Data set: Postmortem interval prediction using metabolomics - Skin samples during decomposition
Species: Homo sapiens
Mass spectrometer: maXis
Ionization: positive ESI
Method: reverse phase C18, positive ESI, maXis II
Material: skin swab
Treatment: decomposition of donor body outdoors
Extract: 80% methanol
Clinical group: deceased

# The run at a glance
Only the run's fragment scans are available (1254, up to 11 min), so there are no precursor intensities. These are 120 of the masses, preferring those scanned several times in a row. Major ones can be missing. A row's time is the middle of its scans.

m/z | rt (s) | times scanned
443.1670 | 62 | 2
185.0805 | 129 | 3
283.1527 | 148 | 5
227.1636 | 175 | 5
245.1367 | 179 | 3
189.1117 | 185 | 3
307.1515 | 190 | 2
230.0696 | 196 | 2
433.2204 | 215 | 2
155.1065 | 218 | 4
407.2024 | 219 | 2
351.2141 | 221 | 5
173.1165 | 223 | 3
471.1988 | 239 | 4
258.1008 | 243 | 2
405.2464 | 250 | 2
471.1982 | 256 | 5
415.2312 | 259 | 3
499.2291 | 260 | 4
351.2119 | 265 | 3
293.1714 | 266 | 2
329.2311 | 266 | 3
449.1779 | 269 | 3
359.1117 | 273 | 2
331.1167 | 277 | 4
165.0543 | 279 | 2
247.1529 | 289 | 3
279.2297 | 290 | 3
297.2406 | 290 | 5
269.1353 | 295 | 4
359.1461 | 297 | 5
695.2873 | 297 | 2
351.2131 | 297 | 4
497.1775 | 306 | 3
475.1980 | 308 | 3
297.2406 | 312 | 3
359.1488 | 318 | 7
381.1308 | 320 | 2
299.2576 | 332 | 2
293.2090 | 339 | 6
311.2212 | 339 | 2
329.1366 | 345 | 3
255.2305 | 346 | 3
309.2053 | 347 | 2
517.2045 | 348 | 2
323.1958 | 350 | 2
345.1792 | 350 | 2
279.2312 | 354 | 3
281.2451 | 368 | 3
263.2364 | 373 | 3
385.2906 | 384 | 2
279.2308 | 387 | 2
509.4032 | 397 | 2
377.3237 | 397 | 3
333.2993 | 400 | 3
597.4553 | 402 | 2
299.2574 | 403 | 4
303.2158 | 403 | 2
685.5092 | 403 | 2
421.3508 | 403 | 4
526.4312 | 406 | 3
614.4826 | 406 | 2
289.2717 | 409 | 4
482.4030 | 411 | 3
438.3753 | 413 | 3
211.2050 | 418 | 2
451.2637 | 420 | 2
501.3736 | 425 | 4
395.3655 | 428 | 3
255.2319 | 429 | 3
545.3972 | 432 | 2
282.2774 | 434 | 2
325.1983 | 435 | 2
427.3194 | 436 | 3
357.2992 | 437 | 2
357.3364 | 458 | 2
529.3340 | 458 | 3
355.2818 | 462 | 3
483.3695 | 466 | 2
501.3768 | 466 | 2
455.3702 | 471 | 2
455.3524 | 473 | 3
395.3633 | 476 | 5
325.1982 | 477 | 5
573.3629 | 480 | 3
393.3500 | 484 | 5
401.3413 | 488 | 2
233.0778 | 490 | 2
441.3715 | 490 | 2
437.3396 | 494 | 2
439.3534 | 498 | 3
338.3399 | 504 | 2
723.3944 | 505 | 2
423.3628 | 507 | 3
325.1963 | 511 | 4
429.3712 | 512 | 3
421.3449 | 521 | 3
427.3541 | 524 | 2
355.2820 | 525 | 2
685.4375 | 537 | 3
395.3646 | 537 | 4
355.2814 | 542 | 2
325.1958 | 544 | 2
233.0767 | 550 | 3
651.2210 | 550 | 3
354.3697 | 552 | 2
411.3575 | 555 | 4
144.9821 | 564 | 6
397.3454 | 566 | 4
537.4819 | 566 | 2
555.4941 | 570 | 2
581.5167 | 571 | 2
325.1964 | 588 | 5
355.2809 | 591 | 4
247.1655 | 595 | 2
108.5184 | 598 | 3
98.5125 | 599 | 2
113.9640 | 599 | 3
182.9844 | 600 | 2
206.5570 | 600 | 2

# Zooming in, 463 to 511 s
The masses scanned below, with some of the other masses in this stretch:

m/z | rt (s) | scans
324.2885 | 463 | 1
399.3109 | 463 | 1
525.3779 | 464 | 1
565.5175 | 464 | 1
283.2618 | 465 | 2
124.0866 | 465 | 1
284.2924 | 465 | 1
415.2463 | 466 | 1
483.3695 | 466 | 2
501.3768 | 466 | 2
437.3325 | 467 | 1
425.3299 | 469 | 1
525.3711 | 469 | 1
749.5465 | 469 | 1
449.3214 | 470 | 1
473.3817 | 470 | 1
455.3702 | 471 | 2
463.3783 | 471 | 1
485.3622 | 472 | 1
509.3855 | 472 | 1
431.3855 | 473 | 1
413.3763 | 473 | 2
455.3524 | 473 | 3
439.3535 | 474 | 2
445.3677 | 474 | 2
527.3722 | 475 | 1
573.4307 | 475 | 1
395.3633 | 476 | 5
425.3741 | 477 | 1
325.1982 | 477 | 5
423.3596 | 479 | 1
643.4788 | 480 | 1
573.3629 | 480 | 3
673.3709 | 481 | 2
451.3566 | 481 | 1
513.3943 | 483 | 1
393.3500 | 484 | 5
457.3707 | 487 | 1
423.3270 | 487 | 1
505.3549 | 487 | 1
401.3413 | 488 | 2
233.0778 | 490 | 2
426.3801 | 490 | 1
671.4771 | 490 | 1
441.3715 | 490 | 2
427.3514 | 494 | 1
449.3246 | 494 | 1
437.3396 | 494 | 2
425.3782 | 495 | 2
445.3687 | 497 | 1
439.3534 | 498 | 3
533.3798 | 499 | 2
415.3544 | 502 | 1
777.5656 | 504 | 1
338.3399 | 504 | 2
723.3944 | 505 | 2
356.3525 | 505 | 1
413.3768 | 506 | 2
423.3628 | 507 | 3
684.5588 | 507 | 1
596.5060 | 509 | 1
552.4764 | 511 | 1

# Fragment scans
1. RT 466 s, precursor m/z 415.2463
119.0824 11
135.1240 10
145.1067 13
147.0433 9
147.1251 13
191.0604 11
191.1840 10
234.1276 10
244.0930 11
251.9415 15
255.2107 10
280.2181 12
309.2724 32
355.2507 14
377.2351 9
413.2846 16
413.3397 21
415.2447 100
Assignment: Best ion formula, uncertain: C25H35O5+. This spectrum alone may not be enough to confirm it.

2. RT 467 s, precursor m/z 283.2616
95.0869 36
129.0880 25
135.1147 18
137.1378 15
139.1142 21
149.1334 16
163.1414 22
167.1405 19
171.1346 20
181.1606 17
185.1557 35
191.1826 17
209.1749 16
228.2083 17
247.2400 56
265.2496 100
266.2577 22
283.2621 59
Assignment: Composition C18H35O2+; not identified further.

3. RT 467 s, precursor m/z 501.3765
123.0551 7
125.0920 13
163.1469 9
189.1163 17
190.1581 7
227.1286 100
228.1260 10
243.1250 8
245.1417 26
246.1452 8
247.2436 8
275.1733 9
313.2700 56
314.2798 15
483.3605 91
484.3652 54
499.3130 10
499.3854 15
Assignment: Composition C28H53O7+; not identified further. This scan alone may not settle the call.

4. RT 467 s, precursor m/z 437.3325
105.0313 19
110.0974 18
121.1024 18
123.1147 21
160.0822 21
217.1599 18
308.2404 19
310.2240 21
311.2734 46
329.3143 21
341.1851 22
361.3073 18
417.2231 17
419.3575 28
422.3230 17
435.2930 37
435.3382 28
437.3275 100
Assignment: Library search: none. No formula scored well. Fragments with one fitting formula: 121.1024 C9H13+, 110.0974 C7H12N+.

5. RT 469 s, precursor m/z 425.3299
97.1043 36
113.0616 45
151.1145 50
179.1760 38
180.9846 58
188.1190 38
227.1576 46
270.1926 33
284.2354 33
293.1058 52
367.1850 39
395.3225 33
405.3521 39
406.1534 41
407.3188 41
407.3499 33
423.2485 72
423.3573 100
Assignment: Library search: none. No formula scored well. Neutral losses: H2O to 407.3188, CH2O to 395.3225.

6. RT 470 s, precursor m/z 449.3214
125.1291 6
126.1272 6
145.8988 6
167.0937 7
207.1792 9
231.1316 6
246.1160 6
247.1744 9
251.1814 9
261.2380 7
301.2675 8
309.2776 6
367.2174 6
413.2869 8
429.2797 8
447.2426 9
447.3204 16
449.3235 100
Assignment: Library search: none. No formula scored well. Fragments with one fitting formula: 126.1272 C8H16N+.

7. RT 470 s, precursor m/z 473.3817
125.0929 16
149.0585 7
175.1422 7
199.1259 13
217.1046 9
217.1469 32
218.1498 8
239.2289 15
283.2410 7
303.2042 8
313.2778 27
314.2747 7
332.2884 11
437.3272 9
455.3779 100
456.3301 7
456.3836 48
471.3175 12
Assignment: Best ion formula, uncertain: C27H53O6+.
Peaks:
455.3779 C27H51O5+ (loss of H2O)
149.0585 C9H9O2+

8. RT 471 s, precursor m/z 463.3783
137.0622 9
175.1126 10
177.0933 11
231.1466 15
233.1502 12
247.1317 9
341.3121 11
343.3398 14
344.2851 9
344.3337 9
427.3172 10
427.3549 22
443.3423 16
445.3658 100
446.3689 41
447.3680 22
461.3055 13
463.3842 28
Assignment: Best ion formula, uncertain: C29H51O4+.

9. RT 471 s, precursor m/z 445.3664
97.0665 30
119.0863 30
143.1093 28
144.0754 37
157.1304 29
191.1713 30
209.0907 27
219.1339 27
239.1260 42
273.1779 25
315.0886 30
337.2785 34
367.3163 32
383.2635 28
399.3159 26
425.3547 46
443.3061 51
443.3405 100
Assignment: Best ion formula, uncertain: C29H49O3+. This scan alone may not settle the call. Some main peaks are unassigned, so the spectrum may be mixed.

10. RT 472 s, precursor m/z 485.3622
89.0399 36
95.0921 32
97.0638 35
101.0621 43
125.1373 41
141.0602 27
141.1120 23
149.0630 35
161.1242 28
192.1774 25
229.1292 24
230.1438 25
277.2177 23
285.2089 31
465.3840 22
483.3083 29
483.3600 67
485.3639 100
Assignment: Best ion formula, uncertain: C29H50NaO4+. This ion alone may not settle the call. Some main peaks are unassigned, so the spectrum may be mixed.

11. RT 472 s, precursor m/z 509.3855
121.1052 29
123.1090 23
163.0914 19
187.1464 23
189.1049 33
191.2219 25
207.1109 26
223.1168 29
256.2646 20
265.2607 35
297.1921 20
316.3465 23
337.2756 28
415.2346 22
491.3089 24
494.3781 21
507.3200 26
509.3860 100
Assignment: Best ion formula, uncertain: C30H53O6+. This scan alone may not settle the call. Some main peaks are unassigned, so the spectrum may be mixed.

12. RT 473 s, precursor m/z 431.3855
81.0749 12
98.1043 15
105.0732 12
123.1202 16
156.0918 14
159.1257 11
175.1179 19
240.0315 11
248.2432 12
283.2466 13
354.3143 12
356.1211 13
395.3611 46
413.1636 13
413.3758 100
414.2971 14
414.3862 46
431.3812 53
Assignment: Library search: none. Ranked ion formulas (unconfirmed): C24H51N2O4+ 0.15. Neutral losses: H2O to 413.3758.

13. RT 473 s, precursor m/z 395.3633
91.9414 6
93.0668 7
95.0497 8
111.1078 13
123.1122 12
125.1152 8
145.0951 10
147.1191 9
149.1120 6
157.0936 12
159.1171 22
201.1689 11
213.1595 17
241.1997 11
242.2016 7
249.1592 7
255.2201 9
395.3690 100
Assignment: Best ion formula, uncertain: C29H47+. This scan alone may not settle the call.

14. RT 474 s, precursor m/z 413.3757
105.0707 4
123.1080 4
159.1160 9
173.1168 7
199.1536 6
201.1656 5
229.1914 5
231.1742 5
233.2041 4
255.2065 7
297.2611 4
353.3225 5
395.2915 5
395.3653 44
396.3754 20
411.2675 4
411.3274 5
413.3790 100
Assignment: Composition C29H49O+; not identified further.
Peaks:
413.3790 C29H49O+ (precursor)
395.3653 C29H47+ (loss of H2O)
353.3225 C26H41+ (loss of C3H8O)
297.2611 C22H33+
231.1742 C16H23O+
201.1656 C15H21+
159.1160 C12H15+
105.0707 C8H9+

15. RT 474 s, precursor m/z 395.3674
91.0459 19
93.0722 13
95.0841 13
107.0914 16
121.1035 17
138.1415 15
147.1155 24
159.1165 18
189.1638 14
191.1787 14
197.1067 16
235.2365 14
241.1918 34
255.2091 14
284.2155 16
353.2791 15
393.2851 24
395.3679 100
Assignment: Best ion formula, uncertain: C29H47+. This scan alone may not settle the call. Some main peaks are unassigned, so the spectrum may be mixed.

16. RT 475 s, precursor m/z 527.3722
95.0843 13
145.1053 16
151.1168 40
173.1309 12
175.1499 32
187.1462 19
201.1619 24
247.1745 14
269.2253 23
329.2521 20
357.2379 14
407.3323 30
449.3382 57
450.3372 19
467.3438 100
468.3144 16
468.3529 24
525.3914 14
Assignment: Composition C33H51O5+; not identified further. This scan alone may not settle the call. Some main peaks are unassigned, so the spectrum may be mixed.

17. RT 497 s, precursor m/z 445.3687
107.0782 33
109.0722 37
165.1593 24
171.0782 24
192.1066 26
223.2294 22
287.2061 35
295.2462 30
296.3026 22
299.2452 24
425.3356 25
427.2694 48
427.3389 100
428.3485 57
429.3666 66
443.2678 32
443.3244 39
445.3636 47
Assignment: Best ion formula, uncertain: C29H49O3+. This scan alone may not settle the call. Some main peaks are unassigned, so the spectrum may be mixed.

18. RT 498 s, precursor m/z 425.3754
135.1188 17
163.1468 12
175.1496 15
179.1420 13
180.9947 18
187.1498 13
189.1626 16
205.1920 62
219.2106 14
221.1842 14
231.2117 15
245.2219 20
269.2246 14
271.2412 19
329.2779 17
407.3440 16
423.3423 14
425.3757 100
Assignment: Best ion formula, uncertain: C30H49O+.

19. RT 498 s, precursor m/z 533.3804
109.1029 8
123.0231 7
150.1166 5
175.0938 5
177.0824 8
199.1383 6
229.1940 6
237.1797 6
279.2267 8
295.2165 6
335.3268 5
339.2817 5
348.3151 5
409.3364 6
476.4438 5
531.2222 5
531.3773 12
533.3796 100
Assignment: Best ion formula, uncertain: C30H54NaO6+. This ion alone may not settle the call.

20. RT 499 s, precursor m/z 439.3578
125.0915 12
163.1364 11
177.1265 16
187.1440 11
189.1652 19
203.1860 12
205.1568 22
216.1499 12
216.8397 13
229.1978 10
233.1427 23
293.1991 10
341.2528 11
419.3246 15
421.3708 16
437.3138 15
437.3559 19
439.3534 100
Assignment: Best ion formula, uncertain: C30H47O2+. This scan alone may not settle the call.

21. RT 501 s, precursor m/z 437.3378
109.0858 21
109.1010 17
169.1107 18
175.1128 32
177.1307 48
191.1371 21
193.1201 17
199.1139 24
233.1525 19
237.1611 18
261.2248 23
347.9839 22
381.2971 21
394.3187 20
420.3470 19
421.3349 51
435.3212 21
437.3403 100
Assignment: Best ion formula, uncertain: C28H46NaO2+. This ion alone may not settle the call. Some main peaks are unassigned, so the spectrum may be mixed.

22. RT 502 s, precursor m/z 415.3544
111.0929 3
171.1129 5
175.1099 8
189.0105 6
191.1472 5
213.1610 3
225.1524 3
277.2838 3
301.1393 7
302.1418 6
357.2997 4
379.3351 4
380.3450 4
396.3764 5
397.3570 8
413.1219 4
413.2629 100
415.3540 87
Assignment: Best ion formula, uncertain: C28H47O2+. This scan alone may not settle the call.

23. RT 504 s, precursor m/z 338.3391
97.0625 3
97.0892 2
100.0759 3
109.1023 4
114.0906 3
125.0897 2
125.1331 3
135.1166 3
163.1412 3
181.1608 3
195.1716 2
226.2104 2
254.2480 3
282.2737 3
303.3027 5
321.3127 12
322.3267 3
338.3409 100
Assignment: Likely the lipid FA 22:1 amide (C22H43NO, [M+H]+).
Peaks:
338.3409 C22H44NO+ (precursor)
321.3127 C22H41O+ (loss of NH3)
303.3027 C22H39+ (loss of H2O + NH3)
254.2480 C16H32NO+ (loss of C6H12)
181.1608 C12H21O+
135.1166 C10H15+
125.1331 C9H17+
114.0906 C6H12NO+
109.1023 C8H13+
100.0759 C5H10NO+

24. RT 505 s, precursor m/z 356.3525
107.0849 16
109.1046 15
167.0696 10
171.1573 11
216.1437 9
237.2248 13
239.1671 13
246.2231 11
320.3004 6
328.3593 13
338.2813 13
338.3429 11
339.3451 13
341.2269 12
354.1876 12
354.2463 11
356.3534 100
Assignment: Best ion formula, uncertain: C22H46NO2+.

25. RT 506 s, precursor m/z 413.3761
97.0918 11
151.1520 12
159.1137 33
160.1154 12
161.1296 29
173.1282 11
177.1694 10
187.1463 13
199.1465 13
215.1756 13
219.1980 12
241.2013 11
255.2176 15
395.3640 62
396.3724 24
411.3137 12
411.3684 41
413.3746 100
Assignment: Best ion formula, uncertain: C29H49O+.

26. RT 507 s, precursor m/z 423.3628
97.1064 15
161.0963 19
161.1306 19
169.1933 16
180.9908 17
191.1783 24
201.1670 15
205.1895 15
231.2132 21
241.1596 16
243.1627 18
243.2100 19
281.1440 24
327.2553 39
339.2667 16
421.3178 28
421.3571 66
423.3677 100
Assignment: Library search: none. No formula scored well. Fragments with one fitting formula: 169.1933 C12H25+.

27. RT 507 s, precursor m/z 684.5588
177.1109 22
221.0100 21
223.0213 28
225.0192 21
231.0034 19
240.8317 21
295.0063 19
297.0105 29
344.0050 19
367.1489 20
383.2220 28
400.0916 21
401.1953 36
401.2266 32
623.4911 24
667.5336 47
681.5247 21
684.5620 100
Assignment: Best ion formula, uncertain: C36H78NO10+. This spectrum alone may not be enough to confirm it.

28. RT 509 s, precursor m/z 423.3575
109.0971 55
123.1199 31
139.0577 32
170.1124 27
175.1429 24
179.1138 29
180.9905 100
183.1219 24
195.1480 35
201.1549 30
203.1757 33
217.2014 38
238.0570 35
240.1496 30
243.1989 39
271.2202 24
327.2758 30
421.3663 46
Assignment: Best ion formula, uncertain: C30H47O+. This scan alone may not settle the call. Some main peaks are unassigned, so the spectrum may be mixed.

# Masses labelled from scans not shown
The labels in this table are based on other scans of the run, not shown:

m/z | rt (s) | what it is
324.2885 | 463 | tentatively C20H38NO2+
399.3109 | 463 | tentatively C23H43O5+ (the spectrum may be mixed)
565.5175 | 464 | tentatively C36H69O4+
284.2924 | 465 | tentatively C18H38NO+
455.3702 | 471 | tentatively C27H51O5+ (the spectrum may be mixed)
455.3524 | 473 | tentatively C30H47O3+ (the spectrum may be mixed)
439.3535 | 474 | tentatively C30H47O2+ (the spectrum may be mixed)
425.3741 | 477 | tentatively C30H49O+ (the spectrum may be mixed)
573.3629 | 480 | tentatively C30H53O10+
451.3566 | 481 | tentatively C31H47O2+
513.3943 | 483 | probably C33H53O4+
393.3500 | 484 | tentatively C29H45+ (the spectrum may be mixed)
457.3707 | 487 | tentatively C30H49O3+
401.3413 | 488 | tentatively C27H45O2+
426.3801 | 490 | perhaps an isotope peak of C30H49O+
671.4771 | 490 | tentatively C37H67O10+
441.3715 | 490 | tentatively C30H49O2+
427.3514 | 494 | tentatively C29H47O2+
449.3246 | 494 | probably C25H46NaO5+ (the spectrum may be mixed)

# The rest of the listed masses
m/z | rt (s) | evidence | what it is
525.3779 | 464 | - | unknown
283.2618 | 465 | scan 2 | probably C18H35O2+
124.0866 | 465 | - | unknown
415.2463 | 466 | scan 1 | tentatively C25H35O5+
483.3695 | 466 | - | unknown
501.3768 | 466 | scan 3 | probably C28H53O7+
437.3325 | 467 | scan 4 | unknown
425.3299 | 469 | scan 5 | unknown
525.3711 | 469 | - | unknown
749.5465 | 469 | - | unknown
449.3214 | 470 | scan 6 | unknown
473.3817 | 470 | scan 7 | tentatively C27H53O6+
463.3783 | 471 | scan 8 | tentatively C29H51O4+
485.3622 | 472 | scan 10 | tentatively C29H50NaO4+ (the spectrum may be mixed)
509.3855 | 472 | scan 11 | tentatively C30H53O6+ (the spectrum may be mixed)
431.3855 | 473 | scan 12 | unknown
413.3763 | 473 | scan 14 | C29H49O+
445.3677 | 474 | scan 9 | tentatively C29H49O3+ (the spectrum may be mixed)
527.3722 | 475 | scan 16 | probably C33H51O5+ (the spectrum may be mixed)
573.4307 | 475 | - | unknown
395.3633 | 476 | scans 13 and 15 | tentatively C29H47+
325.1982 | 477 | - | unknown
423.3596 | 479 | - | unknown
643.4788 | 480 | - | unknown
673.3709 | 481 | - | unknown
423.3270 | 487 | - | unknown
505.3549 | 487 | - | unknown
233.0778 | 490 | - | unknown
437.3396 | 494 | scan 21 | tentatively C28H46NaO2+ (the spectrum may be mixed)
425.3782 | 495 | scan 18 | tentatively C30H49O+
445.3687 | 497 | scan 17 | tentatively C29H49O3+ (the spectrum may be mixed)
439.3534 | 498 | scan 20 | tentatively C30H47O2+
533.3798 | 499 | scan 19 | tentatively C30H54NaO6+
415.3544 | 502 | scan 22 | tentatively C28H47O2+
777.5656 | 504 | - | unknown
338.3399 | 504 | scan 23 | likely FA 22:1 amide, C22H43NO [M+H]+, usually a lab contaminant
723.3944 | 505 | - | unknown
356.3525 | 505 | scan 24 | tentatively C22H46NO2+
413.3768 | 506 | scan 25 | tentatively C29H49O+
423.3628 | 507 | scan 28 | tentatively C30H47O+ (the spectrum may be mixed)
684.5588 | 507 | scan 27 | tentatively C36H78NO10+
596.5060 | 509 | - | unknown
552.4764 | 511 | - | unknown